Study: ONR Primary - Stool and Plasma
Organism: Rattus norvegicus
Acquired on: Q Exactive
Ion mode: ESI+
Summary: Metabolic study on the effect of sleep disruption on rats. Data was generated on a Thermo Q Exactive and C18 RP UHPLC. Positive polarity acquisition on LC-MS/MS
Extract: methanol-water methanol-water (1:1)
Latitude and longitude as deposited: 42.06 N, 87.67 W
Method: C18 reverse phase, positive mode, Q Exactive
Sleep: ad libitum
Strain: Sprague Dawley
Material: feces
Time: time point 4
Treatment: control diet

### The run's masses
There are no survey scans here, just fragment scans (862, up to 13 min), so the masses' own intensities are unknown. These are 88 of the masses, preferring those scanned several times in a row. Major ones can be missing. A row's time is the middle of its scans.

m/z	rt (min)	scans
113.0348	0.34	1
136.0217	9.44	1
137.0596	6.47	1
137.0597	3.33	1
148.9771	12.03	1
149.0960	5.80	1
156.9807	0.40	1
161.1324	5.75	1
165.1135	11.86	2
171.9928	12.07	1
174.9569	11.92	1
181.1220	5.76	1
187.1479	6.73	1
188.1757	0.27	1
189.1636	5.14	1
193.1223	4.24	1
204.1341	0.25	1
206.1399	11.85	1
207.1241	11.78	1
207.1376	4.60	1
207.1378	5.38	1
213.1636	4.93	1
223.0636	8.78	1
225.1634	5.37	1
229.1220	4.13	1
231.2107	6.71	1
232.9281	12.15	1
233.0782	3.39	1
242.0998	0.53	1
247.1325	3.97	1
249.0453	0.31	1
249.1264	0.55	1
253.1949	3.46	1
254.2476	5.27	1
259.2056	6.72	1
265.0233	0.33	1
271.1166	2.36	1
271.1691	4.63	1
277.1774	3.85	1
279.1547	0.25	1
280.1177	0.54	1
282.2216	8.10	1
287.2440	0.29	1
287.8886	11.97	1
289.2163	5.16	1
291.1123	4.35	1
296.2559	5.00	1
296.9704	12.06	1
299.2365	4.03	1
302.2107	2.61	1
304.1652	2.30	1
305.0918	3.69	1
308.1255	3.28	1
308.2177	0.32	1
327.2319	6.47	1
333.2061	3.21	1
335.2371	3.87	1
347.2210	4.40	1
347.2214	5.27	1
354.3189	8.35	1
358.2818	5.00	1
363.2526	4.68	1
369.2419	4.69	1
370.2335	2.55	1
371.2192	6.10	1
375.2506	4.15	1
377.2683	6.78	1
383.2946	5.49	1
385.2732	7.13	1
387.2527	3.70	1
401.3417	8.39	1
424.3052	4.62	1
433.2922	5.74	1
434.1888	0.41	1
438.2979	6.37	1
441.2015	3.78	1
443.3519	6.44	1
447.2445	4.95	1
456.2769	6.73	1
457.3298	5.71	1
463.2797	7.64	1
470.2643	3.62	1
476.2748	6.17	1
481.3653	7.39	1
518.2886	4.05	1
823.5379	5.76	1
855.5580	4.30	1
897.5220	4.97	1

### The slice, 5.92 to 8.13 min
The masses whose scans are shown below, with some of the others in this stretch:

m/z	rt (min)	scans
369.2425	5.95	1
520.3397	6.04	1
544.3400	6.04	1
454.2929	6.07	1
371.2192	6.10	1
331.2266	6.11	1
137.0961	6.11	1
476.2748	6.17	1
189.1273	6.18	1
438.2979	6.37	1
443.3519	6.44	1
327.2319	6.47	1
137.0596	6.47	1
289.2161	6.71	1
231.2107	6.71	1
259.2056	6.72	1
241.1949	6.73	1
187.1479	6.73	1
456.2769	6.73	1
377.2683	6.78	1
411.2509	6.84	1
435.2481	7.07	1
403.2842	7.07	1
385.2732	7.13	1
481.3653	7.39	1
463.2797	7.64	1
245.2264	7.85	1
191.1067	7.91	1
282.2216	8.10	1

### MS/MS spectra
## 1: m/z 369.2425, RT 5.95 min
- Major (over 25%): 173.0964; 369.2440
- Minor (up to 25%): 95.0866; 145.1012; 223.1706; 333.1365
The ion is C24H33O3+. (p = 0.95).
Fragment ions:
95.0866 C7H11+
145.1012 C11H13+
173.0964 C12H13O+ loss of C12H20O2
223.1706 C14H23O2+ loss of C10H10O
369.2440 C24H33O3+ (precursor)
Candidates for C24H32O3 [M+H]+, with the chance of each:
CCC(C)C=CC=CC(=O)OC1C=CC2=CC(=O)C(=C(C)C)CC2(C)C1C, p=18%
CC(C)=C(C)c1cccc(C(=O)OC2=CC(=O)C(C)(C)C(C)(C)C2(C)C)c1, p=11%
Dendryphiellin E1, C=C(C)C1CC2(C)C(=CC1=O)C=CC(OC(=O)C=CC=CC(C)CC)C2C, p=10%
CCOC(=O)C=C1CCC2C3CCc4cc(O)c(CC)cc4C3CCC12C, p=4%
something else, p=57%

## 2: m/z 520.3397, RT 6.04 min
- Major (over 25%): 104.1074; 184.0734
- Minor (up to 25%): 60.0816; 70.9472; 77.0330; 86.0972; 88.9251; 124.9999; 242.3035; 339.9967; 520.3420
[M+H]+ of LPC 18:2, C26H50NO7P (rule-based lipid annotation). The chain is known only by its carbons and double bonds.
Fragment ions:
60.0816 C3H10N+
86.0972 C5H12N+
104.1074 C5H14NO+
124.9999 C2H6O4P+
184.0734 C5H15NO4P+
520.3420 C26H51NO7P+ (precursor)

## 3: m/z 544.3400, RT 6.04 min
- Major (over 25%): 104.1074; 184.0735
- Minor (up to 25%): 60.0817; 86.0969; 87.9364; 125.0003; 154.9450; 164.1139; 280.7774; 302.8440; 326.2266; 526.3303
Level 3: LPC 20:4 | C28H50NO7P | [M+H]+.
Fragment ions:
86.0969 C5H12N+
104.1074 C5H14NO+
125.0003 C2H6O4P+
184.0735 C5H15NO4P+
526.3303 C28H49NO6P+ loss of H2O

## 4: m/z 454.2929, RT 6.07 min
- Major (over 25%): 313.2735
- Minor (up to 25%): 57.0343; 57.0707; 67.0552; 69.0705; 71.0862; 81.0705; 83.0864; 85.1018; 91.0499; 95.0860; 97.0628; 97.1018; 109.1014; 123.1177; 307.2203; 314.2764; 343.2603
LPE 16:0, C21H44NO7P, [M+H]+; lysophosphatidylethanolamine by its class-specific fragments.
Fragment ions:
57.0343 C3H5O+
57.0707 C4H9+
69.0705 C5H9+
71.0862 C5H11+
81.0705 C6H9+
83.0864 C6H11+
85.1018 C6H13+
95.0860 C7H11+
97.1018 C7H13+
109.1014 C8H13+
313.2735 C19H37O3+ loss of C2H8NO4P

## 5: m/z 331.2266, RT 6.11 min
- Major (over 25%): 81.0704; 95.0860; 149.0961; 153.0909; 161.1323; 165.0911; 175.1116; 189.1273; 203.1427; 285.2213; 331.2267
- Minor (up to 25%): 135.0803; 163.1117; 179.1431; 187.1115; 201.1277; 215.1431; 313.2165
The ion is C21H31O3+. (p = 1.00).
Fragment ions:
81.0704 C6H9+
95.0860 C7H11+
135.0803 C9H11O+ loss of C12H20O2
149.0961 C10H13O+ loss of C11H18O2
153.0909 C9H13O2+ loss of C12H18O
161.1323 C12H17+ loss of C9H14O3
163.1117 C11H15O+ loss of C10H16O2
165.0911 C10H13O2+ loss of C11H18O
175.1116 C12H15O+ loss of C9H16O2
179.1431 C12H19O+ loss of C9H12O2
187.1115 C13H15O+ loss of C8H16O2
189.1273 C13H17O+ loss of C8H14O2
201.1277 C14H17O+ loss of C7H14O2
203.1427 C14H19O+ loss of C7H12O2
215.1431 C15H19O+ loss of C6H12O2
285.2213 C20H29O+ loss of CH2O2
313.2165 C21H29O2+ loss of H2O
331.2267 C21H31O3+ (precursor)

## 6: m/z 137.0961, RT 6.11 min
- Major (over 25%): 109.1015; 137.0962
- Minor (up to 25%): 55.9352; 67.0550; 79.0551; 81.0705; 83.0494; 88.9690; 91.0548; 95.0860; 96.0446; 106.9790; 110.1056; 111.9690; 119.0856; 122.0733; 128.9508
The ion is C9H13O+. (p = 1.00).
Fragment ions:
67.0550 C5H7+ loss of C4H6O
79.0551 C6H7+ loss of C3H6O
81.0705 C6H9+ loss of C3H4O
83.0494 C5H7O+ loss of C4H6
91.0548 C7H7+ loss of C2H6O
95.0860 C7H11+ loss of C2H2O
109.1015 C8H13+ loss of CO
119.0856 C9H11+ loss of H2O
122.0733 C8H10O+•
137.0962 C9H13O+ (precursor)
Candidates for C9H12O [M+H]+, with the chance of each:
4-Ethyl-2-methylphenol, CCc1ccc(O)c(C)c1, p=5%
2-Ethyl-6-methylphenol, CCc1cccc(C)c1O, p=4%
Cc1ccc(C(C)O)cc1, p=4%
2-Ethyl-4-methylphenol, CCc1cc(C)ccc1O, p=3%
something else, p=84%

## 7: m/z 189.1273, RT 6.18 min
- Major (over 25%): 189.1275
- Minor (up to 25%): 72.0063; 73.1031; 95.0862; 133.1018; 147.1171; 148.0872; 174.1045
The ion is C13H17O+. (p = 0.92).
Fragment ions:
95.0862 C7H11+ loss of C6H6O
133.1018 C10H13+ loss of C3H4O
147.1171 C11H15+ loss of C2H2O
174.1045 C12H14O+•
189.1275 C13H17O+ (precursor)

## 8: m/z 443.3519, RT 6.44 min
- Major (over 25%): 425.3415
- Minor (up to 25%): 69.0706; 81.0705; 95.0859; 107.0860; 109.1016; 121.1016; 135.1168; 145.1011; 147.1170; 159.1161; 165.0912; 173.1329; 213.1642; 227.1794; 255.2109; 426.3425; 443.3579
Level 3: related to the [M+H-H2O]+ ion of 22R-hydroxycholesterol (LMST01010086), CC(C)CCC(O)C(C)C1CCC2C3CC=C4CC(O)CCC4(C)C3CCC12C, with +C2H2O2 (+58.0055 Da). (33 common, 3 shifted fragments) Ion formula C29H47O3+. The scaffold is a hypothesis.
Fragment ions:
69.0706 C5H9+
81.0705 C6H9+
95.0859 C7H11+
107.0860 C8H11+
109.1016 C8H13+
121.1016 C9H13+
135.1168 C10H15+
145.1011 C11H13+
147.1170 C11H15+
165.0912 C10H13O2+
173.1329 C13H17+
213.1642 C16H21+
227.1794 C17H23+
255.2109 C19H27+ loss of C10H20O3
425.3415 C29H45O2+ loss of H2O
443.3579 C29H47O3+ (precursor)

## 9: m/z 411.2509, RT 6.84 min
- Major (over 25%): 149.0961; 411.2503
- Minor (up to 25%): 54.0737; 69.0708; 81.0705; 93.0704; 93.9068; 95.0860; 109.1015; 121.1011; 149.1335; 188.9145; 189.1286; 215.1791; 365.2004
The ion is C24H36NaO4+. This ion alone may not settle the call. (p = 0.92).
Fragment ions:
69.0708 C5H9+
81.0705 C6H9+
95.0860 C7H11+
109.1015 C8H13+
149.0961 C10H13O+
189.1286 C13H17O+
411.2503 C24H36NaO4+ (precursor)

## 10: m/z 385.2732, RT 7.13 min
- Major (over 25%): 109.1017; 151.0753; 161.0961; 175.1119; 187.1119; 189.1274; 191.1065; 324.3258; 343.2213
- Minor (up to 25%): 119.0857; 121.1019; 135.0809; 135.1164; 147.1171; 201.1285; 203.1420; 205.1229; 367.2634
Best ion formula, uncertain: C25H37O3+. (p = 0.53).
Fragment ions:
109.1017 C8H13+
119.0857 C9H11+
121.1019 C9H13+
135.0809 C9H11O+
135.1164 C10H15+
147.1171 C11H15+
151.0753 C9H11O2+
161.0961 C11H13O+
175.1119 C12H15O+
187.1119 C13H15O+ loss of C12H22O2
189.1274 C13H17O+ loss of C12H20O2
191.1065 C12H15O2+ loss of C13H22O
201.1285 C14H17O+ loss of C11H20O2
205.1229 C13H17O2+ loss of C12H20O
367.2634 C25H35O2+ loss of H2O

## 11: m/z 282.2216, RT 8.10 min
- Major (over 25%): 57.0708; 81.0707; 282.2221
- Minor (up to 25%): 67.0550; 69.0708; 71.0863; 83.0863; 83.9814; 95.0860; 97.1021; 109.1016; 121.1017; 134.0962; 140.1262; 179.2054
The ion is C20H28N+. (p = 0.99).
Fragment ions:
57.0708 C4H9+
67.0550 C5H7+
69.0708 C5H9+
71.0863 C5H11+
81.0707 C6H9+
83.0863 C6H11+ loss of C14H17N
95.0860 C7H11+ loss of C13H17N
97.1021 C7H13+ loss of C13H15N
109.1016 C8H13+ loss of C12H15N
121.1017 C9H13+ loss of C11H15N
134.0962 C9H12N+ loss of C11H16
282.2221 C20H28N+ (precursor)

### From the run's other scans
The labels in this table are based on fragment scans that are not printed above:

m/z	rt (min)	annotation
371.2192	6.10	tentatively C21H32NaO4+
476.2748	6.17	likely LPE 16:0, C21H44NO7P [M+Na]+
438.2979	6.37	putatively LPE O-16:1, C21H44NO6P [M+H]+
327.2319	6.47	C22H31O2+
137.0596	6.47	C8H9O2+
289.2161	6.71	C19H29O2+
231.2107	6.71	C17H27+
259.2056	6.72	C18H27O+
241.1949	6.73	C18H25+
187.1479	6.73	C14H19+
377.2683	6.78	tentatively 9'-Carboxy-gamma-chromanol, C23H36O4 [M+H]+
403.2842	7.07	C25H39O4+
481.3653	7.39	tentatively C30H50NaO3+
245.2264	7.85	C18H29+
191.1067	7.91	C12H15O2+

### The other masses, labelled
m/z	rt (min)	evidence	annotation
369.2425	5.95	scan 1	C24H33O3+
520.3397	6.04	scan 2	LPC 18:2, C26H50NO7P [M+H]+
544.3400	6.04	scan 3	LPC 20:4, C28H50NO7P [M+H]+
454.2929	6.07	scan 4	LPE 16:0, C21H44NO7P [M+H]+
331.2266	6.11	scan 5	C21H31O3+
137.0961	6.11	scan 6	C9H13O+
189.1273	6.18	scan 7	C13H17O+
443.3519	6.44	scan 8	C29H47O3+
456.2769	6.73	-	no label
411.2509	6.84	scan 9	probably C24H36NaO4+
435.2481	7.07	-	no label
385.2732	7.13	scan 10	tentatively C25H37O3+
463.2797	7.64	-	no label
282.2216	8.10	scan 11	C20H28N+